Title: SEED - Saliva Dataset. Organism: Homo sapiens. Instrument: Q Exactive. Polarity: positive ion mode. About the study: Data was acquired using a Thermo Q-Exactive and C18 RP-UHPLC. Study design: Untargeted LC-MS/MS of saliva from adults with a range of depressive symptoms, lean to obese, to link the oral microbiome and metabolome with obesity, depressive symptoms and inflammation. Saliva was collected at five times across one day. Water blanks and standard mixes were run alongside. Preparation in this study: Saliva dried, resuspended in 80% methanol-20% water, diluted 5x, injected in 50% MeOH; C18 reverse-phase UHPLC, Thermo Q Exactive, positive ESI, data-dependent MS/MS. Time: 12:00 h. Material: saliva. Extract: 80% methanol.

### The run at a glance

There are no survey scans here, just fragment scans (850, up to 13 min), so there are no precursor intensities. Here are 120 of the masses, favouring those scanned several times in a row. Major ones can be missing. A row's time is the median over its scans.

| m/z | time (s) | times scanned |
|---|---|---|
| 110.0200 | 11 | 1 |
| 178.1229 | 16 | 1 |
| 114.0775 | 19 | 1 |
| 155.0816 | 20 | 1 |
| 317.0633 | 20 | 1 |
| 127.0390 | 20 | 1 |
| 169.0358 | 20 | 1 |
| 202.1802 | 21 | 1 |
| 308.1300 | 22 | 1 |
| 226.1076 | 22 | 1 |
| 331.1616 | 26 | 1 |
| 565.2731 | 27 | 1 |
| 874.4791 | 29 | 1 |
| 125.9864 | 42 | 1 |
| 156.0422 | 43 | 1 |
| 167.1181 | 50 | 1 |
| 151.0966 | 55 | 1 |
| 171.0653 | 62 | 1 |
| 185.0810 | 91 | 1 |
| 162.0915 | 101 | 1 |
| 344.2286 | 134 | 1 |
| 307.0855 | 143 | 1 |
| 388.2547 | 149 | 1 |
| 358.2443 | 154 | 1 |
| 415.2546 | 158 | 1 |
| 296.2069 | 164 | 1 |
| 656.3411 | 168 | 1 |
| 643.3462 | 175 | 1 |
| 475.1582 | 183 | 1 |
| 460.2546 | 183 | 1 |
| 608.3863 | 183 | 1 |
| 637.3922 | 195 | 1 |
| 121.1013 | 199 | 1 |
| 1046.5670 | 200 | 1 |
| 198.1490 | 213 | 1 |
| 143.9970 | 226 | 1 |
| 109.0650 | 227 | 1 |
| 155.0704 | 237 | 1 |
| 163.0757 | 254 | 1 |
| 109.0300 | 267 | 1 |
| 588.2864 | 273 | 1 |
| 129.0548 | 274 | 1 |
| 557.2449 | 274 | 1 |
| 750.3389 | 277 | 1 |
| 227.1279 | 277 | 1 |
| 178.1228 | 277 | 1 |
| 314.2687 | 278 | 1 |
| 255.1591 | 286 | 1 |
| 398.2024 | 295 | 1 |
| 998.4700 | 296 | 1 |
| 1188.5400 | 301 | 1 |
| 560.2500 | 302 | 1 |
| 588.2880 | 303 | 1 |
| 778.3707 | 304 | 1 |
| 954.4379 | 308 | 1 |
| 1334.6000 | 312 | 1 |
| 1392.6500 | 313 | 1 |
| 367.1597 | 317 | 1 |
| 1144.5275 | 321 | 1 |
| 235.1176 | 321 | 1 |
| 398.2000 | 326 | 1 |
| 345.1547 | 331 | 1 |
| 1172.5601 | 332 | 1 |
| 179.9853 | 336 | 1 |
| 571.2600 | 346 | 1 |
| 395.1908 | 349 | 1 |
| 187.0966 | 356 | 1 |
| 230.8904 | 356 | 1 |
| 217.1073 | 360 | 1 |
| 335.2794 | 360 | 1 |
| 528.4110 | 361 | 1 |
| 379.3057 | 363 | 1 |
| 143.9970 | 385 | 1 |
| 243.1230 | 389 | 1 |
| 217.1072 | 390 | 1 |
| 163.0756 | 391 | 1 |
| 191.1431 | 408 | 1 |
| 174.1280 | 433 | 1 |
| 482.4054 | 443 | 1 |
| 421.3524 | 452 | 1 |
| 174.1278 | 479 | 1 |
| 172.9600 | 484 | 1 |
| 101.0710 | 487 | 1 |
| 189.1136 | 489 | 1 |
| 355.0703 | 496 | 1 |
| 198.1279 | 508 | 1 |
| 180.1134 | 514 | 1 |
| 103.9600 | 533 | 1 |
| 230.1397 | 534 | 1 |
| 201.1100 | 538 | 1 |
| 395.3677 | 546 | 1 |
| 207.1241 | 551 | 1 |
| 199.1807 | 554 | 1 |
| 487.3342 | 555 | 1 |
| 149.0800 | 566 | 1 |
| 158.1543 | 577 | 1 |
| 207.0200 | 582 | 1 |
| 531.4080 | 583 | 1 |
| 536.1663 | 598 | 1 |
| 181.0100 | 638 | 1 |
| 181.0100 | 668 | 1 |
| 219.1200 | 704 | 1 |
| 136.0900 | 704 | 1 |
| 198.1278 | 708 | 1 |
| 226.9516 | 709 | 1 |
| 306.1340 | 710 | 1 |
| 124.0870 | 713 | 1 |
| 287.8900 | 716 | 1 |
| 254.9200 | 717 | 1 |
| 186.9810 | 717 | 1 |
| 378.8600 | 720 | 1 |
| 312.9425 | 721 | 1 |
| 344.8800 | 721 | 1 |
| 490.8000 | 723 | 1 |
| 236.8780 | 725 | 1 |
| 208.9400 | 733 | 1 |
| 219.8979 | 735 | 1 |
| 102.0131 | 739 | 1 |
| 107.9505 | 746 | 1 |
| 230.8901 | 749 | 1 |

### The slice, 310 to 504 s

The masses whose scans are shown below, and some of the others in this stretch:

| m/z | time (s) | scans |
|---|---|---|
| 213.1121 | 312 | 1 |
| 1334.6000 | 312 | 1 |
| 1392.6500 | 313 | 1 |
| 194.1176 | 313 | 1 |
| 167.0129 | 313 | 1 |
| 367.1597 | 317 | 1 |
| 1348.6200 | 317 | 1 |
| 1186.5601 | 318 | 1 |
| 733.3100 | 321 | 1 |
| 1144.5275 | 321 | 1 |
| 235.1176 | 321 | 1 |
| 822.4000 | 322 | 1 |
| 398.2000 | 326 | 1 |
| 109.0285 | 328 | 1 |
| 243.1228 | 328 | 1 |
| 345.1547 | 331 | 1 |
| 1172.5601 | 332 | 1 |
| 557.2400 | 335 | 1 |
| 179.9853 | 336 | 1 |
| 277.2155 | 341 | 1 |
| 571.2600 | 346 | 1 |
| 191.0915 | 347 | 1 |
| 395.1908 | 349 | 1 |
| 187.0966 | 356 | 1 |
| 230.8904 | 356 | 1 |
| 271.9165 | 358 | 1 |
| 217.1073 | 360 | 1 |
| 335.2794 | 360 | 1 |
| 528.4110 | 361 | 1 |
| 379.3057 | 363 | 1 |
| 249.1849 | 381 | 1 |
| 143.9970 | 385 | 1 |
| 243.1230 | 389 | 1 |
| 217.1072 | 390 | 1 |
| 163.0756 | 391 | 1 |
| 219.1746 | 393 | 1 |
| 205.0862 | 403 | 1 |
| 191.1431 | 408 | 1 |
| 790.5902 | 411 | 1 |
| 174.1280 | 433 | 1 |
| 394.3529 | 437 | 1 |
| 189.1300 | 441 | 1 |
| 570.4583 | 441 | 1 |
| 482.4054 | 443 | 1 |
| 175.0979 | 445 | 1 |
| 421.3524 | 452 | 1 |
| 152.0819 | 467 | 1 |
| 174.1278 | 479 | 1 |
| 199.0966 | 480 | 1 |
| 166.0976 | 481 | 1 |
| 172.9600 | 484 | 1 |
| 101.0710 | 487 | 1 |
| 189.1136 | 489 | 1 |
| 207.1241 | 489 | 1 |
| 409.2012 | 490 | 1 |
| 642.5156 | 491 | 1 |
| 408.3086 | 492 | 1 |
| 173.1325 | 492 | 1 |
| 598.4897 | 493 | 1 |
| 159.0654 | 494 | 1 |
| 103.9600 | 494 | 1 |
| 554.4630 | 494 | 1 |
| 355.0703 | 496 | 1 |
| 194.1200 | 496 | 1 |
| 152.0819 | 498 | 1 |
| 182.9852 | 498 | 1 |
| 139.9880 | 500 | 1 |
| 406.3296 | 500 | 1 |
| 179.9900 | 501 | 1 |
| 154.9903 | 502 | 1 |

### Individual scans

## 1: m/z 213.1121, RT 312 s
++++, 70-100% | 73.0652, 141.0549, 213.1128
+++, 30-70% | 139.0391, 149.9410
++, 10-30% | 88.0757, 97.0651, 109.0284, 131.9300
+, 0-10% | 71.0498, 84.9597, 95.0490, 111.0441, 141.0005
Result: Likely formula C11H16O4 ([M+H]+, ion C11H17O4+). This scan alone may not settle the call. (p = 0.78).
Peak assignments:
- 71.0498 C4H7O+
- 73.0652 C4H9O+
- 95.0490 C6H7O+
- 97.0651 C6H9O+
- 109.0284 C6H5O2+
- 111.0441 C6H7O2+
- 139.0391 C7H7O3+ loss of C4H10O
- 141.0549 C7H9O3+ loss of C4H8O
- 213.1128 precursor

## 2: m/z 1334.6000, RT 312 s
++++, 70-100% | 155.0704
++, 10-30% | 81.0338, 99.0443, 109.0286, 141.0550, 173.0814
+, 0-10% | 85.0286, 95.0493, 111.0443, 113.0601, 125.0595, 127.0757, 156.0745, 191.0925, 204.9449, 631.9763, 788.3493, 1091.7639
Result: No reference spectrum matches. Formula: undetermined. Low-mass fragments fit 155.0704 C8H11O3+, 141.0550 C7H9O3+, 109.0286 C6H5O2+, 99.0443 C5H7O2+, 95.0493 C6H7O+, 81.0338 C5H5O+.

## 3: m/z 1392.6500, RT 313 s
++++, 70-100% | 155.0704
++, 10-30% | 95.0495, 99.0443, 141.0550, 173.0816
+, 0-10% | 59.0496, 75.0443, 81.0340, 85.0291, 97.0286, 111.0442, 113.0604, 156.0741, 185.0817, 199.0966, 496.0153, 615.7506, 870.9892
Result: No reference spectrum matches. Formula: undetermined. Low-mass fragments fit 155.0704 C8H11O3+, 141.0550 C7H9O3+, 111.0442 C6H7O2+, 99.0443 C5H7O2+, 95.0495 C6H7O+, 81.0340 C5H5O+, 59.0496 C3H7O+.

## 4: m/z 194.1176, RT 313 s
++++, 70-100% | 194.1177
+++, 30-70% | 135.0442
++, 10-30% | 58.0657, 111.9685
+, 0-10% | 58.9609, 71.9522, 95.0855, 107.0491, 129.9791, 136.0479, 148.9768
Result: Tentatively (4-carboxyphenyl)methyl-trimethylazanium, C[N+](C)(C)Cc1ccc(C(=O)O)cc1 (C11H16NO2, [M]+). (p = 0.57).
Peak assignments:
- 58.0657 C3H8N+
- 135.0442 C8H7O2+ loss of C3H9N
- 194.1177 precursor
Possible structures for C11H16NO2 [M]+ (probability):
- 0.57 (4-carboxyphenyl)methyl-trimethylazanium, C[N+](C)(C)Cc1ccc(C(=O)O)cc1
- 0.06 (3-carboxyphenyl)methyl-trimethylazanium, C[N+](C)(C)Cc1cccc(C(=O)O)c1
- 0.37 something else

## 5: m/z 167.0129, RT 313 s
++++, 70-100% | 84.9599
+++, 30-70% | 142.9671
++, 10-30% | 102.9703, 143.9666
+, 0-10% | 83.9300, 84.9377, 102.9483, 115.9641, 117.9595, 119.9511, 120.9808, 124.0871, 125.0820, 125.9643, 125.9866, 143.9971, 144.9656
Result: Likely inorganic or metal-containing ion. (p = 0.80)

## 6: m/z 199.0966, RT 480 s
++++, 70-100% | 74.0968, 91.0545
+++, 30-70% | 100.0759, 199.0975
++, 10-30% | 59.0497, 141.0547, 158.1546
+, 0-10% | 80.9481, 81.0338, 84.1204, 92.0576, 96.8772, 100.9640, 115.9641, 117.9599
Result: Likely formula C10H14O4 ([M+H]+, ion C10H15O4+).

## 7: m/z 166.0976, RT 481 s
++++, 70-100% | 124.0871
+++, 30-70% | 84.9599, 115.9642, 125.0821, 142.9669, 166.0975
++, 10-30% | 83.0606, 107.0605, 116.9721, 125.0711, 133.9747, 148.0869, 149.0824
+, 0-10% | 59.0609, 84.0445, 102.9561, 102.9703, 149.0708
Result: Ion formula probably C8H12N3O+.

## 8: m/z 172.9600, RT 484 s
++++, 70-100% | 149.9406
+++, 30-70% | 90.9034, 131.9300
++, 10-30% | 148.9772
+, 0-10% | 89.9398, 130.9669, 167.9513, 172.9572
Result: Likely inorganic or metal-containing ion. (p = 0.80)

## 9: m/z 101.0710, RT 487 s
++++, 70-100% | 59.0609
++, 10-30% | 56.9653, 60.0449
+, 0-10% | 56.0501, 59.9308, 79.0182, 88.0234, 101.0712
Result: Likely formula C4H8N2O ([M+H]+, ion C4H9N2O+). (p = 0.79).
Peak assignments:
- 59.0609 C2H7N2+ loss of C2H2O
- 60.0449 C2H6NO+ loss of C2H3N
- 101.0712 precursor
Possible structures for C4H8N2O [M+H]+ (probability):
- 0.19 N-(1-aminoethenyl)acetamide, C=C(N)NC(C)=O
- 0.07 N-(methyliminomethyl)acetamide, CN=CNC(C)=O
- 0.74 something else

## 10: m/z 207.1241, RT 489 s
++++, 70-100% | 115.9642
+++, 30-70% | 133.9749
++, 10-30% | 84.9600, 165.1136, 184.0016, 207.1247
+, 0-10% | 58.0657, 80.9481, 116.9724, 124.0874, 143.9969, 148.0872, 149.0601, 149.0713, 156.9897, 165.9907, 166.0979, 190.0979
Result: Ion formula C10H15N4O+; adduct and structure open. This scan alone may not settle the call. Much of the strong signal is not assigned to this ion.

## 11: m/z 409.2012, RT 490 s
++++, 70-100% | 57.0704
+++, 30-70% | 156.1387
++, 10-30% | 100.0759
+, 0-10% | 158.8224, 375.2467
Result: Tentatively S-(dibutylcarbamoyldisulfanyl) N,N-dibutylcarbamothioate, CCCCN(CCCC)C(=O)SSSC(=O)N(CCCC)CCCC (C18H36N2O2S3, [M+H]+). (p = 0.66).
Peak assignments:
- 57.0704 C4H9+
- 100.0759 C5H10NO+
- 156.1387 C9H18NO+
Possible structures for C18H36N2O2S3 [M+H]+ (probability):
- 0.66 S-(dibutylcarbamoyldisulfanyl) N,N-dibutylcarbamothioate, CCCCN(CCCC)C(=O)SSSC(=O)N(CCCC)CCCC
- 0.34 something else

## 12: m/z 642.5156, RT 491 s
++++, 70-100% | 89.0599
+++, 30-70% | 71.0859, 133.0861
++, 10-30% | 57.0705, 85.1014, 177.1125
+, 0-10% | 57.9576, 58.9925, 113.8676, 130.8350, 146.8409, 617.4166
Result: [M+NH4]+ of C33H68O10; a weak lead is CCCCCCCCCCCCCCCOCCOCCOCCOCCOCCOCCOCCOCCOCCO or something close to it. (p = 0.58). Class: Organooxygen compounds.
Peak assignments:
- 57.0705 C4H9+
- 71.0859 C5H11+
- 85.1014 C6H13+
- 89.0599 C4H9O2+
- 133.0861 C6H13O3+
- 177.1125 C8H17O4+

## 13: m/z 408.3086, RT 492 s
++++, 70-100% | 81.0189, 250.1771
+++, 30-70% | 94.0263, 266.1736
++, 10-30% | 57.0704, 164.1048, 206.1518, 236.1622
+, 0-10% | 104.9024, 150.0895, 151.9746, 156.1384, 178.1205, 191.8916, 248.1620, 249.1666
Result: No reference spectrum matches. Formula candidates: C22H43NNaO4+ 0.08. Low-mass fragments fit 156.1384 C9H18NO+, 57.0704 C4H9+.

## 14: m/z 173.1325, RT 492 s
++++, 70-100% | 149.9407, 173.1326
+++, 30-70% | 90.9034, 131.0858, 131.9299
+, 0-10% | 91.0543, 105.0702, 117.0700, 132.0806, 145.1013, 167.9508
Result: Ion formula C13H17+; adduct and structure open.

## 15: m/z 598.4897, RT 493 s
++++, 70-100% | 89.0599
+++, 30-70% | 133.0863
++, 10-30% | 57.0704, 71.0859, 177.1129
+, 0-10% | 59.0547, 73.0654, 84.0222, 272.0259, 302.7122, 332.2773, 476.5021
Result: Likely formula C31H64O9 ([M+NH4]+, ion C31H68NO9+). (p = 0.94). Class: Organooxygen compounds.
Peak assignments:
- 57.0704 C4H9+
- 71.0859 C5H11+
- 73.0654 C4H9O+
Possible structures for C31H64O9 [M+NH4]+ (probability):
- 0.48 CCCCCCCCCCCCCCCOCCOCCOCCOCCOCCOCCOCCOCCO
- 0.05 CC(C)CCCC(C)CCCC(C)CCOCCOCCOCCOCCOCCOCCOCCOCCO
- 0.03 CCCCCCCCCCCCCOCC(C)OCC(C)OCCOCCOCCOCCOCCOCCO
- 0.44 something else

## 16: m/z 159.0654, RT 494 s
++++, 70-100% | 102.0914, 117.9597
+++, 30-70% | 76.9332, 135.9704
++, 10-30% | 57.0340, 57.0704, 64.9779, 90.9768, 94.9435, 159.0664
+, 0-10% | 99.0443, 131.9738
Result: Likely inorganic or metal-containing ion. This scan alone may not settle the call. (p = 0.78)

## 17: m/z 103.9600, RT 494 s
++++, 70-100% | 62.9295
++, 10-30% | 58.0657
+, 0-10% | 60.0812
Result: Likely inorganic or metal-containing ion. This scan alone may not settle the call. (p = 0.78)

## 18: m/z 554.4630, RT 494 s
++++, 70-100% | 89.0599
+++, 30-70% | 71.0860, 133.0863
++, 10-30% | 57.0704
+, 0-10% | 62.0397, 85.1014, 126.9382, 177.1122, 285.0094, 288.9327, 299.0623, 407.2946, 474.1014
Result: [M+NH4]+ of C29H60O8; a weak lead is CCCCCCCCCCCCCCCOCCOCCOCCOCCOCCOCCOCCO or something close to it. (p = 0.62). Class: Organooxygen compounds.
Peak assignments:
- 57.0704 C4H9+
- 71.0860 C5H11+
- 85.1014 C6H13+

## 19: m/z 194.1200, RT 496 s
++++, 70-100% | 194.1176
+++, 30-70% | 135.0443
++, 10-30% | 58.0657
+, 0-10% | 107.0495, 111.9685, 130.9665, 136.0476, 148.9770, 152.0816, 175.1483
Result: Likely formula C11H15NO2 ([M+H]+, ion C11H16NO2+). (p = 0.87).
Peak assignments:
- 58.0657 C3H8N+
- 107.0495 C7H7O+ loss of C4H9NO
- 135.0443 C8H7O2+ loss of C3H9N
- 194.1176 precursor
Possible structures for C11H15NO2 [M+H]+ (probability):
- 0.35 Butyl 4-aminobenzoate, CCCCOC(=O)c1ccc(N)cc1
- 0.04 pentyl pyridine-4-carboxylate, CCCCCOC(=O)c1ccncc1
- 0.61 something else

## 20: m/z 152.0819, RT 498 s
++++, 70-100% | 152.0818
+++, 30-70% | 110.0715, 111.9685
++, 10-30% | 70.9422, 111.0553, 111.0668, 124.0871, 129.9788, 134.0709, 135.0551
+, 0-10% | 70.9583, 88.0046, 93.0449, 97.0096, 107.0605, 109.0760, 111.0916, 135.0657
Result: Ion formula probably C7H10N3O+.

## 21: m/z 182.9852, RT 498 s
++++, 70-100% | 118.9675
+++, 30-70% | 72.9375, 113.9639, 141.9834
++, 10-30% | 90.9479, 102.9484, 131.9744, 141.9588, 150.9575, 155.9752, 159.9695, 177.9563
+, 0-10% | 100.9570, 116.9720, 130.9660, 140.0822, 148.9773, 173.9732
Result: Likely inorganic or metal-containing ion. (p = 0.80)

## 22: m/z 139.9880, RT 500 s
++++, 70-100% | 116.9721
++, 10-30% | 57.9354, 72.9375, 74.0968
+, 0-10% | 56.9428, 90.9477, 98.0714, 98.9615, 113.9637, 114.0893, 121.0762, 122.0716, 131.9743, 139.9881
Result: Likely inorganic or metal-containing ion. This scan alone may not settle the call. (p = 0.78)

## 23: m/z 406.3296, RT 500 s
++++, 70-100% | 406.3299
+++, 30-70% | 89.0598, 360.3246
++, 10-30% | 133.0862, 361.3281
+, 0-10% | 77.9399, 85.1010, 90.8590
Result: Ion formula C23H45NNaO3+; adduct and structure open. This scan alone may not settle the call. (p = 0.90).
Peak assignments:
- 85.1010 C6H13+
- 360.3246 C22H43NNaO+ loss of CH2O2
- 406.3299 precursor
Possible structures for C23H45NO3 [M+Na]+ (probability):
- 0.23 Serinolamide A, CCCCCCCCCCCCCC=CCCC(=O)N(C)C(CO)COC
- 0.77 something else

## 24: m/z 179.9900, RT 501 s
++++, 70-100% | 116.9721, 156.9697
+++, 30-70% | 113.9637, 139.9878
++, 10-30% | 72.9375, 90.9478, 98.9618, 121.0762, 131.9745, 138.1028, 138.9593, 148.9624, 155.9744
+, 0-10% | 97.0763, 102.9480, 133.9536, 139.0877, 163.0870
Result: Likely inorganic or metal-containing ion. (p = 0.80)

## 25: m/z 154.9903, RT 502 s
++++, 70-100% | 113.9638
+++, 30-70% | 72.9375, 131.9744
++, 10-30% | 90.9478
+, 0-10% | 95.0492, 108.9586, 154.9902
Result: Likely inorganic or metal-containing ion. (p = 0.80)

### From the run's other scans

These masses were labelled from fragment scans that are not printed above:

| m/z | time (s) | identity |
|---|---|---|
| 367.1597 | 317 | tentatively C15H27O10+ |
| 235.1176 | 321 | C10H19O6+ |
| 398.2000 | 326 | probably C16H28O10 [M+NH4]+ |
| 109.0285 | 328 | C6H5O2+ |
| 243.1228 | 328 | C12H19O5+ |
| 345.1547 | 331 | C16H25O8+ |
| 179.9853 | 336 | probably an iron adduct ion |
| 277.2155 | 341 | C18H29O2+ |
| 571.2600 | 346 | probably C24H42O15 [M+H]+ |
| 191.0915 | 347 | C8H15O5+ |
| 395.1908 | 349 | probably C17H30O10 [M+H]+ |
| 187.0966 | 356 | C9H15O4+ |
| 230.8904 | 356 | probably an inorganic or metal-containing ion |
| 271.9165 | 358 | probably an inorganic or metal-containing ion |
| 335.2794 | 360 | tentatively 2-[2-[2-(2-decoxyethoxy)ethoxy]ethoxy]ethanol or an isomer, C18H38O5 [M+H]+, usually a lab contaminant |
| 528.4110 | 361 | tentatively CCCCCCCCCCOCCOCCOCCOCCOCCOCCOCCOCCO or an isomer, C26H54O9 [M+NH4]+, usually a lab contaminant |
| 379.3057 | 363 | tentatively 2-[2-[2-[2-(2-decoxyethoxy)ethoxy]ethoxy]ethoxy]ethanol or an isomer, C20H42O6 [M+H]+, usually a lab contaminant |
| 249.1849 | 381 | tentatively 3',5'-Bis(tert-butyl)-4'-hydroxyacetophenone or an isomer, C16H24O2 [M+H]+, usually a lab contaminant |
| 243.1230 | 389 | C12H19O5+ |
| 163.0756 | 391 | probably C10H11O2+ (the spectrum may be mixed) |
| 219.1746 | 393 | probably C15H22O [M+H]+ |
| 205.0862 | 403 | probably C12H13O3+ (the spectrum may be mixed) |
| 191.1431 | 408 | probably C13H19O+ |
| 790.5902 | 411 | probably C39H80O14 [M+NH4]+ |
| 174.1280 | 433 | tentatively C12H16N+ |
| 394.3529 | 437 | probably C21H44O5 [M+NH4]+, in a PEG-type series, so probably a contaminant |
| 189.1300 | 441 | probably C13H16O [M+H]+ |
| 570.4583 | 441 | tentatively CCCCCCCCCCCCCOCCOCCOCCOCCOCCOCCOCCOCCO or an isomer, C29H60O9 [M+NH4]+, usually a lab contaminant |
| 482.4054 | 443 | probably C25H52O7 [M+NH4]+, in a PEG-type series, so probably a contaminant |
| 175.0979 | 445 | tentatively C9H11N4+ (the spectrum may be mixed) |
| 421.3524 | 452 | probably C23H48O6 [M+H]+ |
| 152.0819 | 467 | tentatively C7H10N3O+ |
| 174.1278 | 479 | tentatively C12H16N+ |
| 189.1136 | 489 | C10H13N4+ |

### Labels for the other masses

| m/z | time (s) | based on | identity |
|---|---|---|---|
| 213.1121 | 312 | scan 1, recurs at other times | probably C11H16O4 [M+H]+ (perhaps background, or a peak's tail) |
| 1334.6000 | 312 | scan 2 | unknown |
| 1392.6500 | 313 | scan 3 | unknown |
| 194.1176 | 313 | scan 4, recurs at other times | tentatively (4-carboxyphenyl)methyl-trimethylazanium, C11H16NO2 [M]+, usually a lab contaminant (perhaps background, or a peak's tail) |
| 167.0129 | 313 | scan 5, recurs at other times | probably an inorganic or metal-containing ion (perhaps background, or a peak's tail) |
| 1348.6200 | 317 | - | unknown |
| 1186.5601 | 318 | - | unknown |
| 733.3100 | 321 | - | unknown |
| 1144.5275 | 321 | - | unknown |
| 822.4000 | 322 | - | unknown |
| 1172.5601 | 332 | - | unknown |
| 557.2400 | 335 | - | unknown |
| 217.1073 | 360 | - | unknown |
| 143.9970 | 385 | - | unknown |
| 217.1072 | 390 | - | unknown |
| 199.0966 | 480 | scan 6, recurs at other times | probably C10H14O4 [M+H]+ (perhaps background, or a peak's tail) |
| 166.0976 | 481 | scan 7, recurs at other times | tentatively C8H12N3O+ (perhaps background, or a peak's tail) |
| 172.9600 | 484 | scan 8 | probably an inorganic or metal-containing ion |
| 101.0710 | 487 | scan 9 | probably C4H8N2O [M+H]+ |
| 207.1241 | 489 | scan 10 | probably C10H15N4O+ (the spectrum may be mixed) |
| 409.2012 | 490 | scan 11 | tentatively S-(dibutylcarbamoyldisulfanyl) N,N-dibutylcarbamothioate, C18H36N2O2S3 [M+H]+, usually a lab contaminant |
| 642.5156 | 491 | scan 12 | tentatively CCCCCCCCCCCCCCCOCCOCCOCCOCCOCCOCCOCCOCCOCCO or an isomer, C33H68O10 [M+NH4]+, usually a lab contaminant |
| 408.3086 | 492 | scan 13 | unknown |
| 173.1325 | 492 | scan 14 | probably C13H17+ |
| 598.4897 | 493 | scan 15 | probably C31H64O9 [M+NH4]+ |
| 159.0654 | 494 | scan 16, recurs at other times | probably an inorganic or metal-containing ion (perhaps background, or a peak's tail) |
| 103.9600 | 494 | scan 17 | probably an inorganic or metal-containing ion |
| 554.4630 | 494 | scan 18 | tentatively CCCCCCCCCCCCCCCOCCOCCOCCOCCOCCOCCOCCO or an isomer, C29H60O8 [M+NH4]+, usually a lab contaminant |
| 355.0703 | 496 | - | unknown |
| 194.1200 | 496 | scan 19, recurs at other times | probably C11H15NO2 [M+H]+ (perhaps background, or a peak's tail) |
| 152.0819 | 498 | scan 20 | tentatively C7H10N3O+ |
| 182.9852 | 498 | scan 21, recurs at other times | probably an inorganic or metal-containing ion (perhaps background, or a peak's tail) |
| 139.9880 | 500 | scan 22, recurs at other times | probably an inorganic or metal-containing ion (perhaps background, or a peak's tail) |
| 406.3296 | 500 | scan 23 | probably C23H45NNaO3+ |
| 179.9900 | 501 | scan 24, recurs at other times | probably an inorganic or metal-containing ion (perhaps background, or a peak's tail) |
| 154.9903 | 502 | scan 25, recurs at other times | probably an inorganic or metal-containing ion (perhaps background, or a peak's tail) |